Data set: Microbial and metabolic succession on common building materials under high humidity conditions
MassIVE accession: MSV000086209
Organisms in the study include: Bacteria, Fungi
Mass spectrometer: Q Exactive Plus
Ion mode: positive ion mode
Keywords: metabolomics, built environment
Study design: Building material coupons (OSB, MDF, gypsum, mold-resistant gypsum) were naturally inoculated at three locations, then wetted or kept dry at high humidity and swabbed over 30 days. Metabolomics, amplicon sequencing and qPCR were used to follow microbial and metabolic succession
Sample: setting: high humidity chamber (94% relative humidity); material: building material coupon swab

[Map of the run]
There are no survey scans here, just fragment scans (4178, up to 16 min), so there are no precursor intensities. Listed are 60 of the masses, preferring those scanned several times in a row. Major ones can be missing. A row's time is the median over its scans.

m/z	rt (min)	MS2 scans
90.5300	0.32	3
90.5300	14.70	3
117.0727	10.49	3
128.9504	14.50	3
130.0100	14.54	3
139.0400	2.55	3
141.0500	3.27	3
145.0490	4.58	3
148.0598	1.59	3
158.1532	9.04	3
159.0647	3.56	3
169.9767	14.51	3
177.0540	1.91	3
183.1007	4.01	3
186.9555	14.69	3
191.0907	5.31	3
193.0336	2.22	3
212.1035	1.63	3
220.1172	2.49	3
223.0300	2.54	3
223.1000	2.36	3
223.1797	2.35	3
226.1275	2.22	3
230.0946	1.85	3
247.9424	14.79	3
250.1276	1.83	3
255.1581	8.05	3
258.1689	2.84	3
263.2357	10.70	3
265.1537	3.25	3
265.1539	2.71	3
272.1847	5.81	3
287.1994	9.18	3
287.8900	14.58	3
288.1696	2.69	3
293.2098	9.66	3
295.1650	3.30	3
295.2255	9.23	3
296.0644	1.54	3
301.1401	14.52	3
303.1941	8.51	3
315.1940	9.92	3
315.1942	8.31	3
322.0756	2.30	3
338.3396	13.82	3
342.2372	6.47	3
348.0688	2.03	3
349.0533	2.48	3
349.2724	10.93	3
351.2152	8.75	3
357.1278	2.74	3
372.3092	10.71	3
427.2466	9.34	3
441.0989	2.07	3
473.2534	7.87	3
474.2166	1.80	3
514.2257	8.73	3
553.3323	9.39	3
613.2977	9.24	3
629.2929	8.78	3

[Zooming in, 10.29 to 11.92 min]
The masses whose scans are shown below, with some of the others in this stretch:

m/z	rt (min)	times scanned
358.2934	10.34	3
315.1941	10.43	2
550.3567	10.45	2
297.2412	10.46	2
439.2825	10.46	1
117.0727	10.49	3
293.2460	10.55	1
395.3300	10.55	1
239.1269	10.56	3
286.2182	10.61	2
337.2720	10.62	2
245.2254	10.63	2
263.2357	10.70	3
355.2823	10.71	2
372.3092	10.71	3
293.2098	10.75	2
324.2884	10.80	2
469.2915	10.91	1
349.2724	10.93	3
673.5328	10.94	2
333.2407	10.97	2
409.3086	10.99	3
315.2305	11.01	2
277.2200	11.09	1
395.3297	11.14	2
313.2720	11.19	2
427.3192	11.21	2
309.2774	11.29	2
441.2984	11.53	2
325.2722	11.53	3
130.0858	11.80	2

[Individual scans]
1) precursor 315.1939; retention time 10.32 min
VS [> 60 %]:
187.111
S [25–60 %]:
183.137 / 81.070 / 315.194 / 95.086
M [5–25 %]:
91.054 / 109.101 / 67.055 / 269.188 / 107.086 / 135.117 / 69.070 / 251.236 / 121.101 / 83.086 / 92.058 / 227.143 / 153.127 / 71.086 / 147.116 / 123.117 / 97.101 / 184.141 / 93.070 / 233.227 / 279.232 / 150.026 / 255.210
Composition C20H27O3+; not identified further.
Peak formulas, by exact mass: 315.194: C20H27O3+ (precursor); 227.143: C16H19O+; 187.111: C13H15O+; 183.137: C11H19O2+; 153.127: C10H17O+; 147.116: C11H15+; 135.117: C10H15+; 123.117: C9H15+; 121.101: C9H13+; 109.101: C8H13+; 107.086: C8H11+; 97.101: C7H13+; 95.086: C7H11+; 93.070: C7H9+; 91.054: C7H7+; 83.086: C6H11+; 81.070: C6H9+; 71.086: C5H11+; 69.070: C5H9+; 67.055: C5H7+

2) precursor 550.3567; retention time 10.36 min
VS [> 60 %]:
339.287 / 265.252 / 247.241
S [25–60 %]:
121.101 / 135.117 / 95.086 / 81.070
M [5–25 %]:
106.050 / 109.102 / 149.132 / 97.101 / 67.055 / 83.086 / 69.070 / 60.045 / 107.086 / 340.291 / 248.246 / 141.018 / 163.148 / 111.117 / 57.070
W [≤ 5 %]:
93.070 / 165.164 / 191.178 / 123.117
Composition C27H52NO10+; not identified further.
Peak formulas, by exact mass: 265.252: C18H33O+; 247.241: C18H31+; 191.178: C14H23+; 165.164: C12H21+; 163.148: C12H19+; 149.132: C11H17+; 141.018: C6H5O4+; 135.117: C10H15+; 123.117: C9H15+; 121.101: C9H13+; 111.117: C8H15+; 109.102: C8H13+; 107.086: C8H11+; 97.101: C7H13+; 95.086: C7H11+; 93.070: C7H9+; 83.086: C6H11+; 81.070: C6H9+; 69.070: C5H9+; 67.055: C5H7+; 57.070: C4H9+

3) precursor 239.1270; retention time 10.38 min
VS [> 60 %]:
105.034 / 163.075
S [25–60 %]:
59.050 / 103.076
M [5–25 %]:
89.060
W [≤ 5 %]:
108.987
Likely formula C13H18O4 ([M+H]+, ion C13H19O4+).
Peak formulas, by exact mass: 163.075: C10H11O2+; 105.034: C7H5O+; 103.076: C5H11O2+; 89.060: C4H9O2+; 59.050: C3H7O+
Candidates for C13H18O4 [M+H]+, with the chance of each: 2-[2-(2-methoxyethoxy)ethoxy]-1-phenylethanone, COCCOCCOCC(=O)c1ccccc1, p=0.14; 1-(2-hydroxypropoxy)propan-2-yl benzoate, CC(O)COCC(C)OC(=O)c1ccccc1, p=0.09; other, p=0.77

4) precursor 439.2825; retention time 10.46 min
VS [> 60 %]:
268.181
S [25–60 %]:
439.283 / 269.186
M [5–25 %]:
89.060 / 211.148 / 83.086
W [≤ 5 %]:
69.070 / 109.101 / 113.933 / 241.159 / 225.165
Ion formula probably C28H39O4+. A better scan would help confirm this.
Peak formulas, by exact mass: 439.283: C28H39O4+ (precursor); 268.181: C19H24O+•; 241.159: C17H21O+; 211.148: C16H19+; 109.101: C8H13+; 83.086: C6H11+; 69.070: C5H9+

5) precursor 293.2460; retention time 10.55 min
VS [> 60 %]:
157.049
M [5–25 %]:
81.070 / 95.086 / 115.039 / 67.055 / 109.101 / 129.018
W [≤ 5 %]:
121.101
Ion formula probably C19H33O2+. Some main peaks are unassigned, so the spectrum may be mixed.

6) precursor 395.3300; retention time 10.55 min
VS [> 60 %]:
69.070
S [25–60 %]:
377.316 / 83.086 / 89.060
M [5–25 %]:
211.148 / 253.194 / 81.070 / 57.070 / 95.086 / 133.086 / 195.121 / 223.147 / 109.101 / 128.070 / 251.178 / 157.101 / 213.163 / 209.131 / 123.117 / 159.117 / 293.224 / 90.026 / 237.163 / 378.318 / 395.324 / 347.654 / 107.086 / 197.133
Fragments with one fitting formula: 159.117 C12H15+, 157.101 C12H13+, 133.086 C6H13O3+, 123.117 C9H15+, 109.101 C8H13+, 107.086 C8H11+, 95.086 C7H11+, 89.060 C4H9O2+, 83.086 C6H11+, 81.070 C6H9+, 69.070 C5H9+, 57.070 C4H9+. Commonly read as 89.060 (polyethylene glycol unit), though other structures fit.

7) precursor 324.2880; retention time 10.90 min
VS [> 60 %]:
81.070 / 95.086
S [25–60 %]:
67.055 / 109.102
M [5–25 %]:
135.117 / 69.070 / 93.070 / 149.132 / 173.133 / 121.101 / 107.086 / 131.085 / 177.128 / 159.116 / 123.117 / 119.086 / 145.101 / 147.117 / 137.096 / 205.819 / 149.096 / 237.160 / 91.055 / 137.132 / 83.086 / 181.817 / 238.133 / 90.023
Likely formula C20H34O2 ([M+NH4]+, ion C20H38NO2+). Class: Fatty Acyls.
Peak formulas, by exact mass: 177.128: C12H17O+; 173.133: C13H17+; 159.116: C12H15+; 149.132: C11H17+; 149.096: C10H13O+; 147.117: C11H15+; 145.101: C11H13+; 137.132: C10H17+; 137.096: C9H13O+; 135.117: C10H15+; 131.085: C10H11+; 123.117: C9H15+; 121.101: C9H13+; 119.086: C9H11+; 109.102: C8H13+; 107.086: C8H11+; 95.086: C7H11+; 93.070: C7H9+; 91.055: C7H7+; 83.086: C6H11+; 81.070: C6H9+; 69.070: C5H9+; 67.055: C5H7+

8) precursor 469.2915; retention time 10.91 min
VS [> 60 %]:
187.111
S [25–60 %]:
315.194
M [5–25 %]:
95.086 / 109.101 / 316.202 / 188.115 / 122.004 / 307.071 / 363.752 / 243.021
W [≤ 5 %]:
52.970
Ion formula probably C29H41O5+.
Peak formulas, by exact mass: 315.194: C20H27O3+; 187.111: C13H15O+; 109.101: C8H13+; 95.086: C7H11+

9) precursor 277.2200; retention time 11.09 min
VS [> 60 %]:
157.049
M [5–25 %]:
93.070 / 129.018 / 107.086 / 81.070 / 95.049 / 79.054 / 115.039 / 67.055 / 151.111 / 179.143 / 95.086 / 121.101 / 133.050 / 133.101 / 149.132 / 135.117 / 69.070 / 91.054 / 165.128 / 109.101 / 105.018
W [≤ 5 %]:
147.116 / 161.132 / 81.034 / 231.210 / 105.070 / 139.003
Fragments with one fitting formula: 69.070 C5H9+, 67.055 C5H7+.

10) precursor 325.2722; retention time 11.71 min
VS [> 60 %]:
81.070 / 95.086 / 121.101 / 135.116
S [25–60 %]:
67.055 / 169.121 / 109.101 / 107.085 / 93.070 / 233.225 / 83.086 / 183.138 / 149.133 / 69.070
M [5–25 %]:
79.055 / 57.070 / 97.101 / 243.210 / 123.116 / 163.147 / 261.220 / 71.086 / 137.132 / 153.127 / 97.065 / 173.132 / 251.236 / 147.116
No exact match. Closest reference: MG 18:3 ([M+H]+ 353.2686), shifted by -27.9949 (-CO). So [M+H]+ of C20H36O3. The scaffold is a hypothesis.
Peak formulas, by exact mass: 261.220: C18H29O+; 243.210: C18H27+; 173.132: C13H17+; 163.147: C12H19+; 149.133: C11H17+; 147.116: C11H15+; 137.132: C10H17+; 135.116: C10H15+; 123.116: C9H15+; 121.101: C9H13+; 109.101: C8H13+; 107.085: C8H11+; 97.101: C7H13+; 95.086: C7H11+; 93.070: C7H9+; 83.086: C6H11+; 81.070: C6H9+; 79.055: C6H7+; 71.086: C5H11+; 69.070: C5H9+; 67.055: C5H7+; 57.070: C4H9+

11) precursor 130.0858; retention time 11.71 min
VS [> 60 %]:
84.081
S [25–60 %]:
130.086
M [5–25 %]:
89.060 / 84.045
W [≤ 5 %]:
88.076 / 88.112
Likely formula C6H11NO2 ([M+H]+, ion C6H12NO2+).
Peak formulas, by exact mass: 130.086: C6H12NO2+ (precursor); 89.060: C4H9O2+; 88.076: C4H10NO+; 84.081: C5H10N+; 84.045: C4H6NO+
Candidates for C6H11NO2 [M+H]+, with the chance of each: Pipecolic acid, O=C(O)C1CCCCN1, p=0.15; cycloleucine, NC1(C(=O)O)CCCC1, p=0.07; other, p=0.78

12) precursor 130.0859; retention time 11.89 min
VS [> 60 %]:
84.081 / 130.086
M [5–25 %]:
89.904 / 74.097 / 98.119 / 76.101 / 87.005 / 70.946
Likely formula C6H11NO2 ([M+H]+, ion C6H12NO2+).
Peak formulas, by exact mass: 130.086: C6H12NO2+ (precursor); 84.081: C5H10N+; 74.097: C4H12N+
Candidates for C6H11NO2 [M+H]+, with the chance of each: cycloleucine, NC1(C(=O)O)CCCC1, p=0.14; Pipecolic acid, O=C(O)C1CCCCN1, p=0.04; other, p=0.82

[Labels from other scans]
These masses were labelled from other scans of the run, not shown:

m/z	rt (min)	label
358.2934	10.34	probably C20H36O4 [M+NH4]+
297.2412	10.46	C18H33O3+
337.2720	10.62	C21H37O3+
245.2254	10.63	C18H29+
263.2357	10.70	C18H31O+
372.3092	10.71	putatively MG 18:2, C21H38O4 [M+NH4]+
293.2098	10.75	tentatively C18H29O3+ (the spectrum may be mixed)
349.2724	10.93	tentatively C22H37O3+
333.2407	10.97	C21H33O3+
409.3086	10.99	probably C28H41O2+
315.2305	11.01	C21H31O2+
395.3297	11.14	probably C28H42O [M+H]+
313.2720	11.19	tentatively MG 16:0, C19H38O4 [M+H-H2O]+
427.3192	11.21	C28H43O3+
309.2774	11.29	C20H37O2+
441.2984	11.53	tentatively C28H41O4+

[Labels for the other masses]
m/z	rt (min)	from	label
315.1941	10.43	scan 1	C20H27O3+
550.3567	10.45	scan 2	C27H52NO10+
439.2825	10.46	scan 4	tentatively C28H39O4+
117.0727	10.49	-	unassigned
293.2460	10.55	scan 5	tentatively C19H33O2+ (the spectrum may be mixed)
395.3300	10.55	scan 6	unassigned
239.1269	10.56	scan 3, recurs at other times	probably C13H18O4 [M+H]+ (perhaps background, or a peak's tail)
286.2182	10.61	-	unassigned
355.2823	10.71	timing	probably [M+H]+ of the molecule that gives 372.3092 (putatively MG 18:2)
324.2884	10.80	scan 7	probably C20H34O2 [M+NH4]+
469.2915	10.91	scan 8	tentatively C29H41O5+
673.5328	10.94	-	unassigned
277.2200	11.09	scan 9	unassigned
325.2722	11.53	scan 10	probably C20H36O3 [M+H]+
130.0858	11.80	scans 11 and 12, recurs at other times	probably C6H11NO2 [M+H]+ (perhaps background, or a peak's tail)

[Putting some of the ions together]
- At 10.71 min, 2 masses probably come from one molecule, putatively MG 18:2 (C21H38O4): 372.3092 [M+NH4]+ and 355.2823 [M+H]+.